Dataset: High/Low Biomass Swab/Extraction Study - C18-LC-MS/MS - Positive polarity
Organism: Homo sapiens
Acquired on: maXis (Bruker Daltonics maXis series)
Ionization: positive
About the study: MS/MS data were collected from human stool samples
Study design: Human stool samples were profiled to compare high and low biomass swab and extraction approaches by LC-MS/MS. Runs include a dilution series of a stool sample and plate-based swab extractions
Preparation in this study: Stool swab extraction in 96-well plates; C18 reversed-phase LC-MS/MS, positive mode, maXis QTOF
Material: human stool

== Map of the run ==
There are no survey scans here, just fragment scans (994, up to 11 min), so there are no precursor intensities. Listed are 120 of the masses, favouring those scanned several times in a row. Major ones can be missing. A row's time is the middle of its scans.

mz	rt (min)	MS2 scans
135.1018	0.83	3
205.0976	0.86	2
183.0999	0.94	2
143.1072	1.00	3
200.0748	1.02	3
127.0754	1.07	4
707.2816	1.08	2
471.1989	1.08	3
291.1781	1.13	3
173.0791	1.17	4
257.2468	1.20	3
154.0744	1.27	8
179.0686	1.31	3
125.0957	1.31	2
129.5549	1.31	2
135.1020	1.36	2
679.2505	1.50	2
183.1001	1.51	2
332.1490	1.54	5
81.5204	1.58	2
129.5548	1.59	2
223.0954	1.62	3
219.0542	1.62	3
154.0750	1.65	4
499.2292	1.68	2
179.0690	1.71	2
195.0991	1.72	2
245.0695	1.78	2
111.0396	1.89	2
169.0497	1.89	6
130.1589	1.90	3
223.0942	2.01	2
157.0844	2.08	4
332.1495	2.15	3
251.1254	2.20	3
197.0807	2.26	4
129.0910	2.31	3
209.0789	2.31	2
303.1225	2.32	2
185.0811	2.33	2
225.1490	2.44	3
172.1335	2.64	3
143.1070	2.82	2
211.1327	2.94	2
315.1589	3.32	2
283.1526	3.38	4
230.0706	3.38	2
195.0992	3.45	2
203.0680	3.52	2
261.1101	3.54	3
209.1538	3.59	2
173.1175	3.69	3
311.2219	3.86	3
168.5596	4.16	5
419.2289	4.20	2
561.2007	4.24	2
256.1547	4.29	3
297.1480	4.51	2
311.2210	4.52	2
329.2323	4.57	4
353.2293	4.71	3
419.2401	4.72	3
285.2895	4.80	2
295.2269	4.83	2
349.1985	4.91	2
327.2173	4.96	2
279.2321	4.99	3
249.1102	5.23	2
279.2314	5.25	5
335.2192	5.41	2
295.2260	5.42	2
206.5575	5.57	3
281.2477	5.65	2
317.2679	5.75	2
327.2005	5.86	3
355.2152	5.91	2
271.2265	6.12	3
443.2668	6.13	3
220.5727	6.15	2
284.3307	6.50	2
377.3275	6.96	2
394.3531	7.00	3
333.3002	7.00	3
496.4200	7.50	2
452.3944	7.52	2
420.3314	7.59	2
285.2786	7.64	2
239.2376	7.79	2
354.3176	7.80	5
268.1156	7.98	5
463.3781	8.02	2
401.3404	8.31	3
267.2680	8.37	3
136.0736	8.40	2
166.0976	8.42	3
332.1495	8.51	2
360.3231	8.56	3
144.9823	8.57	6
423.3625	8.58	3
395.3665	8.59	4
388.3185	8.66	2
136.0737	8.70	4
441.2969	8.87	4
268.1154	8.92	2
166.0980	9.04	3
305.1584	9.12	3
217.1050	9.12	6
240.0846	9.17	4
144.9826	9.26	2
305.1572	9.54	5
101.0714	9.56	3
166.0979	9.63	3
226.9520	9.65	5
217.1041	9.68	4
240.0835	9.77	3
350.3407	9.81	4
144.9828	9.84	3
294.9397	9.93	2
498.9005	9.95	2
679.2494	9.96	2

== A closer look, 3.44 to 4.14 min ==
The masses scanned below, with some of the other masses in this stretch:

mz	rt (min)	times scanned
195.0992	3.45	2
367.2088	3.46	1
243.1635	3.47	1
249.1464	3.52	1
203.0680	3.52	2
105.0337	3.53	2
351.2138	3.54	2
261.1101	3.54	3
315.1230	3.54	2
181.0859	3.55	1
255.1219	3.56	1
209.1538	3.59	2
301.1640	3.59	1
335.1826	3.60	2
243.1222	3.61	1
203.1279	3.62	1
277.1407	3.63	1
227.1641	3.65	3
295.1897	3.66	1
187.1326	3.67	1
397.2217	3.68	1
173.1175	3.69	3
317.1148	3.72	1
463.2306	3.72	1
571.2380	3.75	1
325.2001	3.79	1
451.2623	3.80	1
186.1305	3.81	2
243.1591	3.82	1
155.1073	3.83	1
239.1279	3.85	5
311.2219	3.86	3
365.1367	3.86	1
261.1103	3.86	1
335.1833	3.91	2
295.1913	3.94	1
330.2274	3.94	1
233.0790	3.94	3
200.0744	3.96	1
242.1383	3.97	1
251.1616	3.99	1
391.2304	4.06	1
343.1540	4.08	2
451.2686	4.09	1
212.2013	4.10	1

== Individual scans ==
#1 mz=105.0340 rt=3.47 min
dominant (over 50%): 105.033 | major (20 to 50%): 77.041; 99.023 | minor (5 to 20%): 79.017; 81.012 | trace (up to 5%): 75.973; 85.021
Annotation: The ion is C7H5O+. This scan alone may not settle the call.

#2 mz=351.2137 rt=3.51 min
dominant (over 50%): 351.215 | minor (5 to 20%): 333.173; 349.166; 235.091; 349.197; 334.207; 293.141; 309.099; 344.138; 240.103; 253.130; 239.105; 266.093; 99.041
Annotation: Ion formula probably C18H32NaO5+. This ion alone may not settle the call.

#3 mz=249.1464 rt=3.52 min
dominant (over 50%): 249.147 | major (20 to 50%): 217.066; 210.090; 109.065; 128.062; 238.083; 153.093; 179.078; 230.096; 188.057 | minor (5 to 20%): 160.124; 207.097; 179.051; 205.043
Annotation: Ion formula probably C13H22NaO3+. This ion alone may not settle the call. Some main peaks are unassigned, so the spectrum may be mixed.

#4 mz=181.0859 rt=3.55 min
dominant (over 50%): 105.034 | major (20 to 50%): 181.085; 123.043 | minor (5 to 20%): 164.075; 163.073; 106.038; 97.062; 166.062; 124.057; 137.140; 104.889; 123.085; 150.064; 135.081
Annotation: Likely formula C10H12O3 ([M+H]+, ion C10H13O3+).
Candidates for C10H12O3 [M+H]+, with the chance of each: 2-hydroxypropyl benzoate, CC(O)COC(=O)c1ccccc1 38% | 4-ethylidene-2,6-dimethoxycyclohexa-2,5-dien-1-one, CC=C1C=C(OC)C(=O)C(OC)=C1 4% | something else 58%
Peak assignments: 105.034 = C7H5O+ loss of C3H8O2 | 123.043 = C7H7O2+ loss of C3H6O | 135.081 = C9H11O+ loss of CH2O2 | 181.085 = C10H13O3+ precursor

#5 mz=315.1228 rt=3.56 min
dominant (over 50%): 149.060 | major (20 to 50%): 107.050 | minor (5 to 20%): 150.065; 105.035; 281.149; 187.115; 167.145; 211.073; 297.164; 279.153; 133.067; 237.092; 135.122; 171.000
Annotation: Likely formula C18H18O5 ([M+H]+, ion C18H19O5+).
Peak assignments: 107.050 = C7H7O+ | 149.060 = C9H9O2+ | 237.092 = C16H13O2+ loss of C2H6O3

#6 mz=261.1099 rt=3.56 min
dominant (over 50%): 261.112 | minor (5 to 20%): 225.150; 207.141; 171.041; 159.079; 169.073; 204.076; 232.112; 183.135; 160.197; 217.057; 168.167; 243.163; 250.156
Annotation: Ion formula probably C13H18NaO4+. This ion alone may not settle the call.

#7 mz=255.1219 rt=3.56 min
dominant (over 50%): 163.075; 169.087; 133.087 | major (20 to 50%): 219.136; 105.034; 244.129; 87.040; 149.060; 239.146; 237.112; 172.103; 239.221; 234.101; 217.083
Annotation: Ion formula probably C13H19O5+. This scan alone may not settle the call. Some main peaks are unassigned, so the spectrum may be mixed.

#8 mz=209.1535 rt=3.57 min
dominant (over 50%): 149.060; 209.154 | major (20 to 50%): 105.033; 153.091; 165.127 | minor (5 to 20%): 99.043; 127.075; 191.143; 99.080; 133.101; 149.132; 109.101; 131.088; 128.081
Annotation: Ion formula probably C13H21O2+.
Candidates for C13H20O2 [M+H]+, with the chance of each: CC(=O)C=CC12OC1(C)CCCC2(C)C 23% | CC1CC=C2C(C)(C)CC(=O)CC2(C)O1 6% | something else 71%
Peak assignments: 99.043 = C5H7O2+ | 99.080 = C6H11O+ | 105.033 = C7H5O+ | 109.101 = C8H13+ | 127.075 = C7H11O2+ loss of C6H10 | 133.101 = C10H13+ loss of C3H8O2 | 149.132 = C11H17+ loss of C2H4O2 | 153.091 = C9H13O2+ loss of C4H8 | 165.127 = C11H17O+ loss of C2H4O | 191.143 = C13H19O+ loss of H2O | 209.154 = C13H21O2+ precursor

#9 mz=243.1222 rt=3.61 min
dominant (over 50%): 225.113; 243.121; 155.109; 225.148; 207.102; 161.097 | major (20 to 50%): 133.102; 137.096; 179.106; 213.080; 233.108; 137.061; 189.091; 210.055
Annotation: Ion formula probably C12H19O5+. Some main peaks are unassigned, so the spectrum may be mixed.

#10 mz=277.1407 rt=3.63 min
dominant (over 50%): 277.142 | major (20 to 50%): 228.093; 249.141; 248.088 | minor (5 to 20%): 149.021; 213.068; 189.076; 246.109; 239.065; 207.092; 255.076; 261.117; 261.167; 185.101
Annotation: Ion formula probably C14H22NaO4+. This ion alone may not settle the call. Some main peaks are unassigned, so the spectrum may be mixed.

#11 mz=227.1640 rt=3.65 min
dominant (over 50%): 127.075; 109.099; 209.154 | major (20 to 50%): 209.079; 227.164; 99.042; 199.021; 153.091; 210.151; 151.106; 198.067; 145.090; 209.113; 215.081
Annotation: Ion formula probably C13H23O3+. Some main peaks are unassigned, so the spectrum may be mixed.

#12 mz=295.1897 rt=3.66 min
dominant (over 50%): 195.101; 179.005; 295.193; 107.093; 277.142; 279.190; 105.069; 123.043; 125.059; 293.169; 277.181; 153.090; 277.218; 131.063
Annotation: Ion formula probably C17H27O4+. This scan alone may not settle the call. Some main peaks are unassigned, so the spectrum may be mixed.

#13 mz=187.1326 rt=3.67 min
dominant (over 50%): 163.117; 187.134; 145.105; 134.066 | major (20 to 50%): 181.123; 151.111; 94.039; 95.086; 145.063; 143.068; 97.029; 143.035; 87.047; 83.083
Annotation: Ion formula probably C10H19O3+. This scan alone may not settle the call. Some main peaks are unassigned, so the spectrum may be mixed.

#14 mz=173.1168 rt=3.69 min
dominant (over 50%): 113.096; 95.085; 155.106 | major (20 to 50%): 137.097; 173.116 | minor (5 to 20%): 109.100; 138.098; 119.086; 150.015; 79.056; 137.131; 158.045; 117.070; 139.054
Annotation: Likely formula C9H16O3 ([M+H]+, ion C9H17O3+).
Peak assignments: 79.056 = C6H7+ | 95.085 = C7H11+ loss of C2H6O3 | 109.100 = C8H13+ loss of CH2O2 + H2O | 113.096 = C7H13O+ loss of C2H4O2 | 119.086 = C9H11+ loss of 3 H2O | 137.097 = C9H13O+ loss of 2 H2O | 155.106 = C9H15O2+ loss of H2O | 173.116 = C9H17O3+ precursor

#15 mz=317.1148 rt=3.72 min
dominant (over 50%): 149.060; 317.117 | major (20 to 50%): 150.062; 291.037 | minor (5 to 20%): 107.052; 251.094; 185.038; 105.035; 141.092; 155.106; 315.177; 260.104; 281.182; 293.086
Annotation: Ion formula probably C15H22ClO5+. The call may need more than this one scan.

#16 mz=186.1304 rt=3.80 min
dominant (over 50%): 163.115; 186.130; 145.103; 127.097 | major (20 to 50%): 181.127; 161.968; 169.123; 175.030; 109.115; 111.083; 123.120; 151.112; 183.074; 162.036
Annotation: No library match. No confident formula.

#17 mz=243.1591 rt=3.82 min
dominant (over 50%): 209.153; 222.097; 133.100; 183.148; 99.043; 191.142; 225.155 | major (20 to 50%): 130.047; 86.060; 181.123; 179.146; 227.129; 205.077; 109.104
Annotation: Ion formula probably C13H23O4+. Some main peaks are unassigned, so the spectrum may be mixed.

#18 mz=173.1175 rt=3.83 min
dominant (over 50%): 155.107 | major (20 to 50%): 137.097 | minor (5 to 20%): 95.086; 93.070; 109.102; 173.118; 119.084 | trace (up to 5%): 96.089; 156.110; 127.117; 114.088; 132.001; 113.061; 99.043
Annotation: Likely formula C9H16O3 ([M+H]+, ion C9H17O3+).
Candidates for C9H16O3 [M+H]+, with the chance of each: 4-oxononanoic acid, CCCCCC(=O)CCC(=O)O 20% | 6-(2-hydroxybutyl)oxan-2-one, CCC(O)CC1CCCC(=O)O1 6% | something else 74%
Peak assignments: 93.070 = C7H9+ | 95.086 = C7H11+ loss of C2H6O3 | 109.102 = C8H13+ loss of CH2O2 + H2O | 119.084 = C9H11+ loss of 3 H2O | 137.097 = C9H13O+ loss of 2 H2O | 155.107 = C9H15O2+ loss of H2O | 173.118 = C9H17O3+ precursor

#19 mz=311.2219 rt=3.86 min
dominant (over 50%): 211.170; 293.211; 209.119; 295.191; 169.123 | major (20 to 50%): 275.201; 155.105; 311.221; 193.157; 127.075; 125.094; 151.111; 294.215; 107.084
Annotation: The ion is C18H31O4+.
Peak assignments: 107.084 = C8H11+ | 127.075 = C7H11O2+ | 151.111 = C10H15O+ | 169.123 = C10H17O2+ | 193.157 = C13H21O+ | 209.119 = C12H17O3+ | 211.170 = C13H23O2+ | 275.201 = C18H27O2+ loss of 2 H2O | 293.211 = C18H29O3+ loss of H2O | 295.191 = C17H27O4+ loss of CH4 | 311.221 = C18H31O4+ precursor

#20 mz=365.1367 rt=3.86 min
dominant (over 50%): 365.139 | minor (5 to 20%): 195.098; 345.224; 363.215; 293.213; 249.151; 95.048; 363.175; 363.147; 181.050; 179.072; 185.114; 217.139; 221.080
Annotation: Ion formula probably C20H22NaO5+. This ion alone may not settle the call.

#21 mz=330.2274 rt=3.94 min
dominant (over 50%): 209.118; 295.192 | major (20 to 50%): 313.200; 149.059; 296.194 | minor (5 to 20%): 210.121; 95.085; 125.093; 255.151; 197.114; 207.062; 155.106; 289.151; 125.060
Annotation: Ion formula probably C17H32NO5+. Some main peaks are unassigned, so the spectrum may be mixed.

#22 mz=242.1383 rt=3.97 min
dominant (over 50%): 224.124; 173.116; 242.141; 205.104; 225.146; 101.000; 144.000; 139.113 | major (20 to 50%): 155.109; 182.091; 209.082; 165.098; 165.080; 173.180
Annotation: The ion is C12H20NO4+. This scan alone may not settle the call. Some main peaks are unassigned, so the spectrum may be mixed.

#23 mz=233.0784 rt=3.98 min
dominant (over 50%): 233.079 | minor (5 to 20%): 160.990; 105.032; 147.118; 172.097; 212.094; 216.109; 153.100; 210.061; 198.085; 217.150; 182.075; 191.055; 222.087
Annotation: Ion formula probably C11H14NaO4+. This ion alone may not settle the call.

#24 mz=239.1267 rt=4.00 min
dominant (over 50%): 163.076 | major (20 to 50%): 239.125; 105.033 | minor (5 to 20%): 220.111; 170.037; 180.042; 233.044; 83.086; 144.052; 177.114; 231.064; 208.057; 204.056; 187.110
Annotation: Likely formula C13H18O4 ([M+H]+, ion C13H19O4+). Class: Benzene and substituted derivatives. This scan alone may not settle the call.
Peak assignments: 83.086 = C6H11+ | 105.033 = C7H5O+ | 163.076 = C10H11O2+ loss of C3H8O2

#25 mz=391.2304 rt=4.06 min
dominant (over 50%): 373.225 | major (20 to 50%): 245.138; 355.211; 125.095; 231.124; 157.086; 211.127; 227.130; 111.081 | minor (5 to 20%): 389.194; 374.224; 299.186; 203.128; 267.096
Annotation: Ion formula probably C19H35O8+.
Peak assignments: 111.081 = C7H11O+ | 125.095 = C8H13O+ | 157.086 = C8H13O3+ | 203.128 = C10H19O4+ | 231.124 = C11H19O5+ | 245.138 = C12H21O5+ | 299.186 = C16H27O5+ loss of C3H8O3 | 355.211 = C19H31O6+ loss of 2 H2O | 373.225 = C19H33O7+ loss of H2O

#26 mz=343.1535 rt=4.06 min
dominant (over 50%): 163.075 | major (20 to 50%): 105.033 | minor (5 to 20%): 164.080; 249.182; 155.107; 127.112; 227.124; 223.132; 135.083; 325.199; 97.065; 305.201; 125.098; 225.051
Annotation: Likely Di(propylene glycol) dibenzoate, CC(COCC(C)OC(=O)c1ccccc1)OC(=O)c1ccccc1 or a close isomer (C20H22O5, [M+H]+).
Candidates for C20H22O5 [M+H]+, with the chance of each: Di(propylene glycol) dibenzoate, CC(COCC(C)OC(=O)c1ccccc1)OC(=O)c1ccccc1 43% | 3-(3-benzoyloxypropoxy)propyl benzoate, O=C(OCCCOCCCOC(=O)c1ccccc1)c1ccccc1 6% | 2-(2-benzoyloxypropoxy)propyl benzoate, CC(COC(=O)c1ccccc1)OCC(C)OC(=O)c1ccccc1 6% | something else 45%
Peak assignments: 97.065 = C6H9O+ | 105.033 = C7H5O+ | 125.098 = C8H13O+ | 127.112 = C8H15O+ | 155.107 = C9H15O2+ | 163.075 = C10H11O2+ | 223.132 = C13H19O3+

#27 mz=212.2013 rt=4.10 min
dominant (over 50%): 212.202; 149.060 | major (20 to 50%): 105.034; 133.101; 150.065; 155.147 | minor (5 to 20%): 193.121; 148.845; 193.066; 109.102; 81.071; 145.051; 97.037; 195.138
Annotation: Ion formula probably C13H26NO+. Some main peaks are unassigned, so the spectrum may be mixed.

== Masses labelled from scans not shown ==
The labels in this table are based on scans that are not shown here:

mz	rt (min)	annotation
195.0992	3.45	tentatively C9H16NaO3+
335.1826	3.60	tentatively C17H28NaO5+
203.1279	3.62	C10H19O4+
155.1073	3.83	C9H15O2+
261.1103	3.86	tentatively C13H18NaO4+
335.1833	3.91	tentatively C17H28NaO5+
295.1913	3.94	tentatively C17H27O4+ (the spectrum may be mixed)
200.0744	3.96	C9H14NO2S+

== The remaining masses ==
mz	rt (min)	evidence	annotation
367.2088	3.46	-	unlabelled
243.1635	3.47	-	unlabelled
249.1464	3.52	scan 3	tentatively C13H22NaO3+ (the spectrum may be mixed)
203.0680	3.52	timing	probably [M+Na]+ of the molecule that gives 181.0859 (C10H12O3)
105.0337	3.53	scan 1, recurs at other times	probably C7H5O+ (perhaps background, or a peak's tail)
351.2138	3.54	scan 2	tentatively C18H32NaO5+
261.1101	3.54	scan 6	tentatively C13H18NaO4+
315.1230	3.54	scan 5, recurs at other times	probably C18H18O5 [M+H]+ (perhaps background, or a peak's tail)
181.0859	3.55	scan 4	probably C10H12O3 [M+H]+
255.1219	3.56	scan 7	tentatively C13H19O5+ (the spectrum may be mixed)
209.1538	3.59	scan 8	tentatively C13H21O2+
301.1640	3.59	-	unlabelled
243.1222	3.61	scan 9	tentatively C12H19O5+ (the spectrum may be mixed)
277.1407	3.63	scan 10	tentatively C14H22NaO4+ (the spectrum may be mixed)
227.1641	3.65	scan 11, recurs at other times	tentatively C13H23O3+ (the spectrum may be mixed) (perhaps background, or a peak's tail)
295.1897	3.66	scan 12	tentatively C17H27O4+ (the spectrum may be mixed)
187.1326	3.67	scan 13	tentatively C10H19O3+ (the spectrum may be mixed)
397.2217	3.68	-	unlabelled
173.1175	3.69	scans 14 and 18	probably C9H16O3 [M+H]+
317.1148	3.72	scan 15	tentatively C15H22ClO5+
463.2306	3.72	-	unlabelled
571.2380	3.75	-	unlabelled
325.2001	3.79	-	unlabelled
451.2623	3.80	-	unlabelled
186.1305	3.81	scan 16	unlabelled
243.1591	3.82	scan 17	tentatively C13H23O4+ (the spectrum may be mixed)
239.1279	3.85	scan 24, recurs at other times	probably C13H18O4 [M+H]+ (perhaps background, or a peak's tail)
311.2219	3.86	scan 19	C18H31O4+
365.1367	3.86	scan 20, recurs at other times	tentatively C20H22NaO5+ (perhaps background, or a peak's tail)
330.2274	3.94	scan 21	tentatively C17H32NO5+ (the spectrum may be mixed)
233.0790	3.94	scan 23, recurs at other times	tentatively C11H14NaO4+ (perhaps background, or a peak's tail)
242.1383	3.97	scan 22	probably C12H20NO4+ (the spectrum may be mixed)
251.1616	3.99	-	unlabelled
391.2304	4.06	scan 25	tentatively C19H35O8+
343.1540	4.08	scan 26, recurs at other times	likely Di(propylene glycol) dibenzoate or an isomer, C20H22O5 [M+H]+, usually a lab contaminant (perhaps background, or a peak's tail)
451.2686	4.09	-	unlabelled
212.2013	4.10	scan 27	tentatively C13H26NO+ (the spectrum may be mixed)

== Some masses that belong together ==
- At 3.55 min, 2 masses probably come from one molecule, C10H12O3: 181.0859 [M+H]+ and 203.0680 [M+Na]+.